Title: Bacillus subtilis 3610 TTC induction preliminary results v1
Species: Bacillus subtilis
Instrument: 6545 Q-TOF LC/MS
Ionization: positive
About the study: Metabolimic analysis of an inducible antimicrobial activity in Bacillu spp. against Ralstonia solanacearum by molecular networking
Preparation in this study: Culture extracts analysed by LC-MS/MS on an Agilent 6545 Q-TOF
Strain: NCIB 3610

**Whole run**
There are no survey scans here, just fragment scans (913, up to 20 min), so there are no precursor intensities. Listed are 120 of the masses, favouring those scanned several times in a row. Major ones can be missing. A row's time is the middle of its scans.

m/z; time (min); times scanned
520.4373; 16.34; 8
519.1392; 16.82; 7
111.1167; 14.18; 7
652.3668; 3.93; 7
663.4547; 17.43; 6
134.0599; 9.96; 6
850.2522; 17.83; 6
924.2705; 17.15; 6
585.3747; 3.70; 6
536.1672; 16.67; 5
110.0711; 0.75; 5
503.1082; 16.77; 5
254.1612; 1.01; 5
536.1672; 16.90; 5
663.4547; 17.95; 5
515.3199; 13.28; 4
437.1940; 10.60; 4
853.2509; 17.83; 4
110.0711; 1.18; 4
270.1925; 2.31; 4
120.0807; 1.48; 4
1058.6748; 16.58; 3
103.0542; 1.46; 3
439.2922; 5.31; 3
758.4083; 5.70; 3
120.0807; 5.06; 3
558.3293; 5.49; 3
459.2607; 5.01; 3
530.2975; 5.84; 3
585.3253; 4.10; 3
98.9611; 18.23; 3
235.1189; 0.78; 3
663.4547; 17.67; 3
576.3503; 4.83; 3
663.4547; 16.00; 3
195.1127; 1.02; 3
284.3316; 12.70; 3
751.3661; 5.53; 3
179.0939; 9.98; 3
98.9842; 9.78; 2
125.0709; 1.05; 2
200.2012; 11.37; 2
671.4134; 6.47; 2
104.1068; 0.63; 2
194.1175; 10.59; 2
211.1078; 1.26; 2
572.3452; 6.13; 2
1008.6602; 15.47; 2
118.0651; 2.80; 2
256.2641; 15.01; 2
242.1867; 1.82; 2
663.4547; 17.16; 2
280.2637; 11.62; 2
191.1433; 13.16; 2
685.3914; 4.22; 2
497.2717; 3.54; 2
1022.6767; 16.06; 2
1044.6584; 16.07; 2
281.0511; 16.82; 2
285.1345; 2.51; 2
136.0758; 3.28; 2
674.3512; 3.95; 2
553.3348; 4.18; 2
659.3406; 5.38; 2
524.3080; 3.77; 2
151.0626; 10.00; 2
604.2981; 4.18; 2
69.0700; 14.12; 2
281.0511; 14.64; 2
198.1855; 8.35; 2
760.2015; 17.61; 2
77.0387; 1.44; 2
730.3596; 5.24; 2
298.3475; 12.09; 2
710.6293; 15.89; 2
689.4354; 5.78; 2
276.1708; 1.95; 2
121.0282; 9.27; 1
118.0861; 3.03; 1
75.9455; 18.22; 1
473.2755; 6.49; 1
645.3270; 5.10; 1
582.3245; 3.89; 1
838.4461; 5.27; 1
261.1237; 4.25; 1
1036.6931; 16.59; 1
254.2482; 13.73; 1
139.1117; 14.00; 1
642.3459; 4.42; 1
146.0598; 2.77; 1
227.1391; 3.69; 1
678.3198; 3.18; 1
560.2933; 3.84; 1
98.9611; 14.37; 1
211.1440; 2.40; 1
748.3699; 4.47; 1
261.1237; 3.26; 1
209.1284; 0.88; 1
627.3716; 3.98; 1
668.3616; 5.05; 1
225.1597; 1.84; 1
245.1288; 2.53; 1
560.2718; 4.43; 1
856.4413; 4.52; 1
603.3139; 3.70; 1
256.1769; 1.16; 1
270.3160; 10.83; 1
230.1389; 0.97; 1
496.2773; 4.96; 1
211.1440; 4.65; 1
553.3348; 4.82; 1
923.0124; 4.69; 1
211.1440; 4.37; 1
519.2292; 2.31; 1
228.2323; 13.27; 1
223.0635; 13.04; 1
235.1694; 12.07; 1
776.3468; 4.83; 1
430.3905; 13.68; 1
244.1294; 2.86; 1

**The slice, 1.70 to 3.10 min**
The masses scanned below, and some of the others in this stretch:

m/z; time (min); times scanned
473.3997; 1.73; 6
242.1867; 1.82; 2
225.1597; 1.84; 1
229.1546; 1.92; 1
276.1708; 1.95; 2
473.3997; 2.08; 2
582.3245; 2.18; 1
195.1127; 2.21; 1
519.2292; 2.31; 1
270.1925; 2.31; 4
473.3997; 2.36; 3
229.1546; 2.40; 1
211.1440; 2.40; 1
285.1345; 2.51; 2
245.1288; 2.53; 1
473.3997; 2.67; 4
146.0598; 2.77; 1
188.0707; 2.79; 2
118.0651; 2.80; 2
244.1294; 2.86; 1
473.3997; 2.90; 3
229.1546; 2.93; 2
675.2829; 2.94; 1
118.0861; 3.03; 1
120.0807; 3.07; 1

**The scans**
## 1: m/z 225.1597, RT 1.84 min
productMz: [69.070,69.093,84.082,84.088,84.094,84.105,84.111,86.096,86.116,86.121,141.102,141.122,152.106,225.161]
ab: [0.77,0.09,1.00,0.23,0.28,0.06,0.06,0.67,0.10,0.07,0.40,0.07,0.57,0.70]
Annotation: Composition C12H21N2O2+; not identified further. (p = 0.94).
Peak assignments: 69.070: C5H9+ | 86.096: C5H12N+ | 141.102: C7H13N2O+ (loss of C5H8O) | 152.106: C9H14NO+ (loss of C3H7NO) | 225.161: precursor

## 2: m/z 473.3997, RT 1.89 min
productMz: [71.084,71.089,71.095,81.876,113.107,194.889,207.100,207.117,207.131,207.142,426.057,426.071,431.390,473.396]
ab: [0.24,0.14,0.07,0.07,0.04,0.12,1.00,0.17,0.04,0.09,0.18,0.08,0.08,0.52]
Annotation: [M+H]+ of C31H52O3: alpha-TOCHOPHERYL ACETATE, CC(=O)Oc1c(C)c(C)c2c(c1C)CCC(C)(CCCC(C)CCCC(C)CCCC(C)C)O2, or an isomer much like it. (p = 0.95).
Peak assignments: 207.100: C12H15O3+ | 207.117: C16H15+ | 431.390: C29H51O2+ (loss of C2H2O) | 473.396: precursor
Chance of each structure for C31H52O3 [M+H]+: alpha-TOCHOPHERYL ACETATE, CC(=O)Oc1c(C)c(C)c2c(c1C)CCC(C)(CCCC(C)CCCC(C)CCCC(C)C)O2 0.44 | CC(=O)Oc1c(C)c(C)c2c(c1C)CC(C)(C)C(CCC(C)CCCC(C)CCCC(C)C)O2 0.04 | CC(=O)Oc1c(C)c(C)c2c(c1C)C(CCC(C)CCCC(C)CCCC(C)C)C(C)(C)CO2 0.03 | other 0.49

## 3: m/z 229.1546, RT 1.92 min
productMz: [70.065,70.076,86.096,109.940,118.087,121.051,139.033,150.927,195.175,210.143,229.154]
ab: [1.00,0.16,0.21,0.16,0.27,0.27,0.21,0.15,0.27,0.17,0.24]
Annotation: C11H21N2O3+; most likely C11H20N2O3 as [M+H]+. No structure assigned. (p = 0.81).
Peak assignments: 70.065: C4H8N+ | 86.096: C5H12N+ | 118.087: C5H12NO2+ | 121.051: C7H7NO+• | 229.154: precursor
Chance of each structure for C11H20N2O3 [M+H]+: Pro-ile, CCC(C)C(NC(=O)C1CCCN1)C(=O)O 0.44 | other 0.56

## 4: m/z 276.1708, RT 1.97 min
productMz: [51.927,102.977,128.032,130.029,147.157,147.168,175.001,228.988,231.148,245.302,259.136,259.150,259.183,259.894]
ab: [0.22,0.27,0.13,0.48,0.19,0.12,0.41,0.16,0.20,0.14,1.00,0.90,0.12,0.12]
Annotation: Ion formula probably C15H22N3O2+. A better scan would help confirm this. Much of the strong signal is not assigned to this ion.

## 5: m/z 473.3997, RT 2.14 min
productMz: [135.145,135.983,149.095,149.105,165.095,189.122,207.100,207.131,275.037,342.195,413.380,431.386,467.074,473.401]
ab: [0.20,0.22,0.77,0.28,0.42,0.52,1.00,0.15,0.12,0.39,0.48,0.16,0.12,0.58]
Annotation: Tentatively alpha-TOCHOPHERYL ACETATE, CC(=O)Oc1c(C)c(C)c2c(c1C)CCC(C)(CCCC(C)CCCC(C)CCCC(C)C)O2 or a related isomer (C31H52O3, [M+H]+).

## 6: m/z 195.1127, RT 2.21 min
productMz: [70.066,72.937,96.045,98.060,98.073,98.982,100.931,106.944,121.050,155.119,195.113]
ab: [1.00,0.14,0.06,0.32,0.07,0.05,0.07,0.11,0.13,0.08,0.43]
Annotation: Tentatively O=C1C2CCCN2C(=O)C2CCCN12 or a related isomer (C10H14N2O2, [M+H]+). (p = 0.60).
Peak assignments: 70.066: C4H8N+ | 98.060: C5H8NO+ (loss of C5H7NO) | 195.113: precursor

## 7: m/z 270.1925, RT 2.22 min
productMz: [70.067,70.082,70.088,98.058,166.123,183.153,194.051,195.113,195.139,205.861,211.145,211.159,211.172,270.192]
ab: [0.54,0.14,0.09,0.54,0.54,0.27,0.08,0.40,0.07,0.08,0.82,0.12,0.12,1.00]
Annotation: C12H24N5O2+; most likely C12H23N5O2 as [M+H]+. No structure assigned. (p = 0.74).
Peak assignments: 166.123: C10H16NO+ | 195.113: C10H15N2O2+ (loss of C2H9N3) | 211.145: C11H19N2O2+ (loss of CH5N3) | 270.192: precursor
Chance of each structure for C12H23N5O2 [M+H]+: cyclo(L-Leu-Arg), CC(C)CC1NC(=O)C(CCCNC(=N)N)NC1=O 0.46 | CCC(C)C1NC(=O)C(CCCNC(=N)N)NC1=O (in silico) 0.03 | other 0.51

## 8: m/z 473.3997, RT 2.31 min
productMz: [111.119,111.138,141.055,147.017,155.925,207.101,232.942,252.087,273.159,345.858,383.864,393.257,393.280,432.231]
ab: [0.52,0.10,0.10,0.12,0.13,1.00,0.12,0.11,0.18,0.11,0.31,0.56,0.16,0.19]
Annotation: [M+H]+ of C31H52O3: alpha-TOCHOPHERYL ACETATE, CC(=O)Oc1c(C)c(C)c2c(c1C)CCC(C)(CCCC(C)CCCC(C)CCCC(C)C)O2, or an isomer much like it. Much of the strong signal is not assigned to this ion.

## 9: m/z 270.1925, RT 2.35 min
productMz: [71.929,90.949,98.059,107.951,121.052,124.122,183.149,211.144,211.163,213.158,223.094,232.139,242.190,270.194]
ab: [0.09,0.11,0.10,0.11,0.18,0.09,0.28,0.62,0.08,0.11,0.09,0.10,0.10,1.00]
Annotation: Ion formula probably C12H24N5O2+. A better scan would help confirm this. (p = 0.71).
Peak assignments: 98.059: C5H8NO+ | 121.052: C5H5N4+ | 183.149: C10H19N2O+ (loss of C2H5N3O) | 211.144: C11H19N2O2+ (loss of CH5N3) | 270.194: precursor
Chance of each structure for C12H23N5O2 [M+H]+: cyclo(L-Leu-Arg), CC(C)CC1NC(=O)C(CCCNC(=N)N)NC1=O 0.29 | other 0.71

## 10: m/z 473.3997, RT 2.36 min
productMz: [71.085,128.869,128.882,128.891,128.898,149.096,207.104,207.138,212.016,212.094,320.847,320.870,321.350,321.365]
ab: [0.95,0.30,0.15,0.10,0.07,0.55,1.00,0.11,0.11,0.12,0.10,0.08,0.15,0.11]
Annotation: Ion formula probably C31H53O3+.

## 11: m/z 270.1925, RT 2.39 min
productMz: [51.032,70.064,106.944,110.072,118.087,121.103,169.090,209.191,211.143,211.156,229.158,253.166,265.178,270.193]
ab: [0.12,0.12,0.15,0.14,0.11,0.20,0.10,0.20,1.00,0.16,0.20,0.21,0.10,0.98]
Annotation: Ion formula probably C12H24N5O2+. A better scan would help confirm this. (p = 0.70).
Peak assignments: 70.064: C4H8N+ | 110.072: C5H8N3+ | 118.087: C5H12NO2+ | 211.143: C11H19N2O2+ (loss of CH5N3) | 253.166: C12H21N4O2+ (loss of NH3) | 270.193: precursor
Chance of each structure for C12H23N5O2 [M+H]+: cyclo(L-Leu-Arg), CC(C)CC1NC(=O)C(CCCNC(=N)N)NC1=O 0.29 | other 0.71

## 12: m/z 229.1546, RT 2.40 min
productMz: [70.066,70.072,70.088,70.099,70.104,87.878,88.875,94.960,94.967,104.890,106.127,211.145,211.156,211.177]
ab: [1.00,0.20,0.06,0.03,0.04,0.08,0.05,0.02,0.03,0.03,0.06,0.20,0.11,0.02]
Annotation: C11H21N2O3+; most likely C11H20N2O3 as [M+H]+. No structure assigned. (p = 0.75).
Peak assignments: 70.066: C4H8N+ | 211.145: C11H19N2O2+ (loss of H2O)

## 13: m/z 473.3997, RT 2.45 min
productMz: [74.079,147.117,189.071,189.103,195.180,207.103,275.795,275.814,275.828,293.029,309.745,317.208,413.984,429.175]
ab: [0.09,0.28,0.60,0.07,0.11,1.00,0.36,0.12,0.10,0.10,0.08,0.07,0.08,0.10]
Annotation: Composition C31H53O3+; not identified further. A better scan would help confirm this.

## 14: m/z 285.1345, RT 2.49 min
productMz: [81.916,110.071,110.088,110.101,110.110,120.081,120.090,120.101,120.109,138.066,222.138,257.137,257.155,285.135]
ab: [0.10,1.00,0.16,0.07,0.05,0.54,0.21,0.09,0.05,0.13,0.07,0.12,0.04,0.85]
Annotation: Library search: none. Formula candidates: C15H17N4O2+, score 0.35.

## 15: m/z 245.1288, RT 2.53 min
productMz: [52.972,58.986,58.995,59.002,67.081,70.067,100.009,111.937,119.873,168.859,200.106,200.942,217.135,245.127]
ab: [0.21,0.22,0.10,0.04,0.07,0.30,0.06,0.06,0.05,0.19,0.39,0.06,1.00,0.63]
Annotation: Ion formula probably C14H17N2O2+. A better scan would help confirm this.

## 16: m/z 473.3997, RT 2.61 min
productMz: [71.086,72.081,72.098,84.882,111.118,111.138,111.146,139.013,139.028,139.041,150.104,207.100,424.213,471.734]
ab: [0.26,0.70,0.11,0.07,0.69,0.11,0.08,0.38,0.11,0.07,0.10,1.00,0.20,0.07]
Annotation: Tentatively alpha-TOCHOPHERYL ACETATE, CC(=O)Oc1c(C)c(C)c2c(c1C)CCC(C)(CCCC(C)CCCC(C)CCCC(C)C)O2 or a related isomer (C31H52O3, [M+H]+).

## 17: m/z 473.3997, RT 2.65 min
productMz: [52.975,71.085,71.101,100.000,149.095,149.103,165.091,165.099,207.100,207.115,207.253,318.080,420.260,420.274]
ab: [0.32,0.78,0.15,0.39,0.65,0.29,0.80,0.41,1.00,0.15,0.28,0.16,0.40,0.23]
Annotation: Composition C31H53O3+; not identified further. Much of the strong signal is not assigned to this ion.

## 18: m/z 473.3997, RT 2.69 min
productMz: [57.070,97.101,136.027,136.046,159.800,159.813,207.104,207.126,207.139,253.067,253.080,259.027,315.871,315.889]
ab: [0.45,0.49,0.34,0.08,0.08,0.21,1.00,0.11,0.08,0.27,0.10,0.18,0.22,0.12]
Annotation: Composition C31H53O3+; not identified further. Much of the strong signal is not assigned to this ion.

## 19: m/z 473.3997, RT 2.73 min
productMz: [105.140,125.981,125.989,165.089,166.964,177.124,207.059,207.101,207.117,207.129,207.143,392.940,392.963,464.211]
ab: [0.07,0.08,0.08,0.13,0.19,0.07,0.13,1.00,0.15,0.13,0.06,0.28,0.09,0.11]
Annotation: Tentatively alpha-TOCHOPHERYL ACETATE, CC(=O)Oc1c(C)c(C)c2c(c1C)CCC(C)(CCCC(C)CCCC(C)CCCC(C)C)O2 or a related isomer (C31H52O3, [M+H]+). (p = 0.62). Class: Prenol lipids.
Peak assignments: 207.101: C12H15O3+ | 207.117: C16H15+

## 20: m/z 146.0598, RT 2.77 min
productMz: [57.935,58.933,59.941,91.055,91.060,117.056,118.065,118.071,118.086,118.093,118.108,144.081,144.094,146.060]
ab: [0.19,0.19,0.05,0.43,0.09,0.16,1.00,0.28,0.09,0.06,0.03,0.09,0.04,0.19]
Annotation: Composition C9H8NO+; not identified further. A better scan would help confirm this. (p = 0.98).
Peak assignments: 91.055: C7H7+ (loss of C2HNO) | 118.065: C8H8N+ (loss of CO) | 146.060: precursor

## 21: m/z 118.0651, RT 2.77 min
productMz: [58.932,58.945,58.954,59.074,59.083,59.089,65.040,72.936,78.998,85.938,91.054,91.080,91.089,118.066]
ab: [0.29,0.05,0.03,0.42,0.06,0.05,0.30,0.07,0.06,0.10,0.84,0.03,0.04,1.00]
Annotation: Composition C8H8N+; not identified further.

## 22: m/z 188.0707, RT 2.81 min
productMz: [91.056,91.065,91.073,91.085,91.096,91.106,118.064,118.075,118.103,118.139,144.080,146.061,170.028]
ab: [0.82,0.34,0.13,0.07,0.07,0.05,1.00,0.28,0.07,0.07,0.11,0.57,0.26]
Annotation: Composition C11H10NO2+; not identified further. Much of the strong signal is not assigned to this ion.

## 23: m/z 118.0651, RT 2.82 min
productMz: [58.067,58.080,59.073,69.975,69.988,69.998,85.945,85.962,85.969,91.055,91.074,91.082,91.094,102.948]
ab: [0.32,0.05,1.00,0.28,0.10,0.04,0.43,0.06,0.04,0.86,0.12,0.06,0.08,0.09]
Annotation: Composition C8H8N+; not identified further. Much of the strong signal is not assigned to this ion.

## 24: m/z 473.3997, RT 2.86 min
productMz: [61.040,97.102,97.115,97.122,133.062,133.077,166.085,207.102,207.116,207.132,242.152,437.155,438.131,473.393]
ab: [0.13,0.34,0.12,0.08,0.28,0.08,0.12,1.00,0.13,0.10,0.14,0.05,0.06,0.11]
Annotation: Tentatively alpha-TOCHOPHERYL ACETATE, CC(=O)Oc1c(C)c(C)c2c(c1C)CCC(C)(CCCC(C)CCCC(C)CCCC(C)C)O2 or a related isomer (C31H52O3, [M+H]+). (p = 0.54).
Peak assignments: 97.102: C7H13+ | 207.102: C12H15O3+ | 207.116: C16H15+ | 473.393: precursor

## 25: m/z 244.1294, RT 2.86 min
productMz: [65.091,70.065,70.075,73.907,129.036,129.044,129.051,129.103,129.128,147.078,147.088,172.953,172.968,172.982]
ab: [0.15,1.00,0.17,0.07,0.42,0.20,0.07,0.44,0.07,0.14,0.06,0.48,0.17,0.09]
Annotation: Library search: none. No formula scored well.

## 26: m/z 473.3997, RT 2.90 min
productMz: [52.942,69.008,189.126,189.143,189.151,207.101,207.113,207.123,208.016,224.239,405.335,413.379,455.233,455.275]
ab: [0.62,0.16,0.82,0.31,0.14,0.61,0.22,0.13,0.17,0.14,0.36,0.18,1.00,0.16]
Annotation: Ion formula probably C31H53O3+. Much of the strong signal is not assigned to this ion.

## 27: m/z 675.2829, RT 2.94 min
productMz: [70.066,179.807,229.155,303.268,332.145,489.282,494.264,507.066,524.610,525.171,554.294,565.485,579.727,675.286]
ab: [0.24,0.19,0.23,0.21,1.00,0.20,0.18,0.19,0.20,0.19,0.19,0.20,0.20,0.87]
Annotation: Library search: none. No formula scored well.

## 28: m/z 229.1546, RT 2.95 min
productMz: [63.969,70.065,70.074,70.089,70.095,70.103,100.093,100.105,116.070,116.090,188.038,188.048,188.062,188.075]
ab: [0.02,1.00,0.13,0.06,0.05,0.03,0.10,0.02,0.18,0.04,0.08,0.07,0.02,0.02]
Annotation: C11H21N2O3+; most likely C11H20N2O3 as [M+H]+. No structure assigned. (p = 0.82). Class: Carboxylic acids and derivatives.
Peak assignments: 70.065: C4H8N+ | 116.070: C5H10NO2+
Chance of each structure for C11H20N2O3 [M+H]+: Pro-ile, CCC(C)C(NC(=O)C1CCCN1)C(=O)O 0.14 | other 0.86

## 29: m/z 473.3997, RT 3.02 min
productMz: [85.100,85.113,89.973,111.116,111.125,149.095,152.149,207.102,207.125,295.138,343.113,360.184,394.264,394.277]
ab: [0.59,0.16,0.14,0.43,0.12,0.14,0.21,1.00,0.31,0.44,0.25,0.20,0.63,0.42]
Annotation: [M+H]+ of C31H52O3: alpha-TOCHOPHERYL ACETATE, CC(=O)Oc1c(C)c(C)c2c(c1C)CCC(C)(CCCC(C)CCCC(C)CCCC(C)C)O2, or an isomer much like it. Much of the strong signal is not assigned to this ion.

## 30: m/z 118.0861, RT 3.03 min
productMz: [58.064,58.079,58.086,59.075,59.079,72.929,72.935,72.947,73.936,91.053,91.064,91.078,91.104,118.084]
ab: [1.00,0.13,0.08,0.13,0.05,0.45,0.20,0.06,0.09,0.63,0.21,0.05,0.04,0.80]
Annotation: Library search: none. No formula scored well. Losses from the precursor: C2H4O2 to 58.064.

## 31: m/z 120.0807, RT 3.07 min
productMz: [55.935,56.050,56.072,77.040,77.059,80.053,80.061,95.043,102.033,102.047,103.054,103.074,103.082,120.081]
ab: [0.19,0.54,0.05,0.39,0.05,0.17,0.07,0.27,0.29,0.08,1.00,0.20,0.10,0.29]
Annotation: Composition C8H10N+; not identified further.

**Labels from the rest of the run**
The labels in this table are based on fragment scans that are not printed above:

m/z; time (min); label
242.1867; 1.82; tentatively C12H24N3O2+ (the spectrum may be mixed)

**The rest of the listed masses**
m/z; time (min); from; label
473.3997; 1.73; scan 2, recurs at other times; alpha-TOCHOPHERYL ACETATE or an isomer, C31H52O3 [M+H]+ (perhaps background, or a peak's tail)
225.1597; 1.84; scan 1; C12H21N2O2+
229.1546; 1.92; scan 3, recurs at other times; probably C11H20N2O3 [M+H]+ (perhaps background, or a peak's tail)
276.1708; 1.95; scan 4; tentatively C15H22N3O2+ (the spectrum may be mixed)
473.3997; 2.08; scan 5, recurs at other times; tentatively alpha-TOCHOPHERYL ACETATE or an isomer, C31H52O3 [M+H]+ (perhaps background, or a peak's tail)
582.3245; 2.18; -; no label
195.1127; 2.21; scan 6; tentatively O=C1C2CCCN2C(=O)C2CCCN12 or an isomer, C10H14N2O2 [M+H]+
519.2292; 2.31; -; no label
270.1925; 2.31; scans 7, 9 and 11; probably C12H23N5O2 [M+H]+
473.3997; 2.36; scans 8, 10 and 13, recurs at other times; likely alpha-TOCHOPHERYL ACETATE or an isomer, C31H52O3 [M+H]+ (the spectrum may be mixed) (perhaps background, or a peak's tail)
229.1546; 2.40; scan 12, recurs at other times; probably C11H20N2O3 [M+H]+ (perhaps background, or a peak's tail)
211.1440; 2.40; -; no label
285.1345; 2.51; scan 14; no label
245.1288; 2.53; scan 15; tentatively C14H17N2O2+
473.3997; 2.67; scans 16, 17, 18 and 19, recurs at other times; tentatively alpha-TOCHOPHERYL ACETATE or an isomer, C31H52O3 [M+H]+ (perhaps background, or a peak's tail)
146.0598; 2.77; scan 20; probably C9H8NO+
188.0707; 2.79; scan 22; probably C11H10NO2+ (the spectrum may be mixed)
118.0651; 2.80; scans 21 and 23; probably C8H8N+
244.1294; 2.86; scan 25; no label
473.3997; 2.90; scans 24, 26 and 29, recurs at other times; likely alpha-TOCHOPHERYL ACETATE or an isomer, C31H52O3 [M+H]+ (the spectrum may be mixed) (perhaps background, or a peak's tail)
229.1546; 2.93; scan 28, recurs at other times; probably C11H20N2O3 [M+H]+ (perhaps background, or a peak's tail)
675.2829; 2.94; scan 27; no label
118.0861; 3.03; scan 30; no label
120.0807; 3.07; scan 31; probably C8H10N+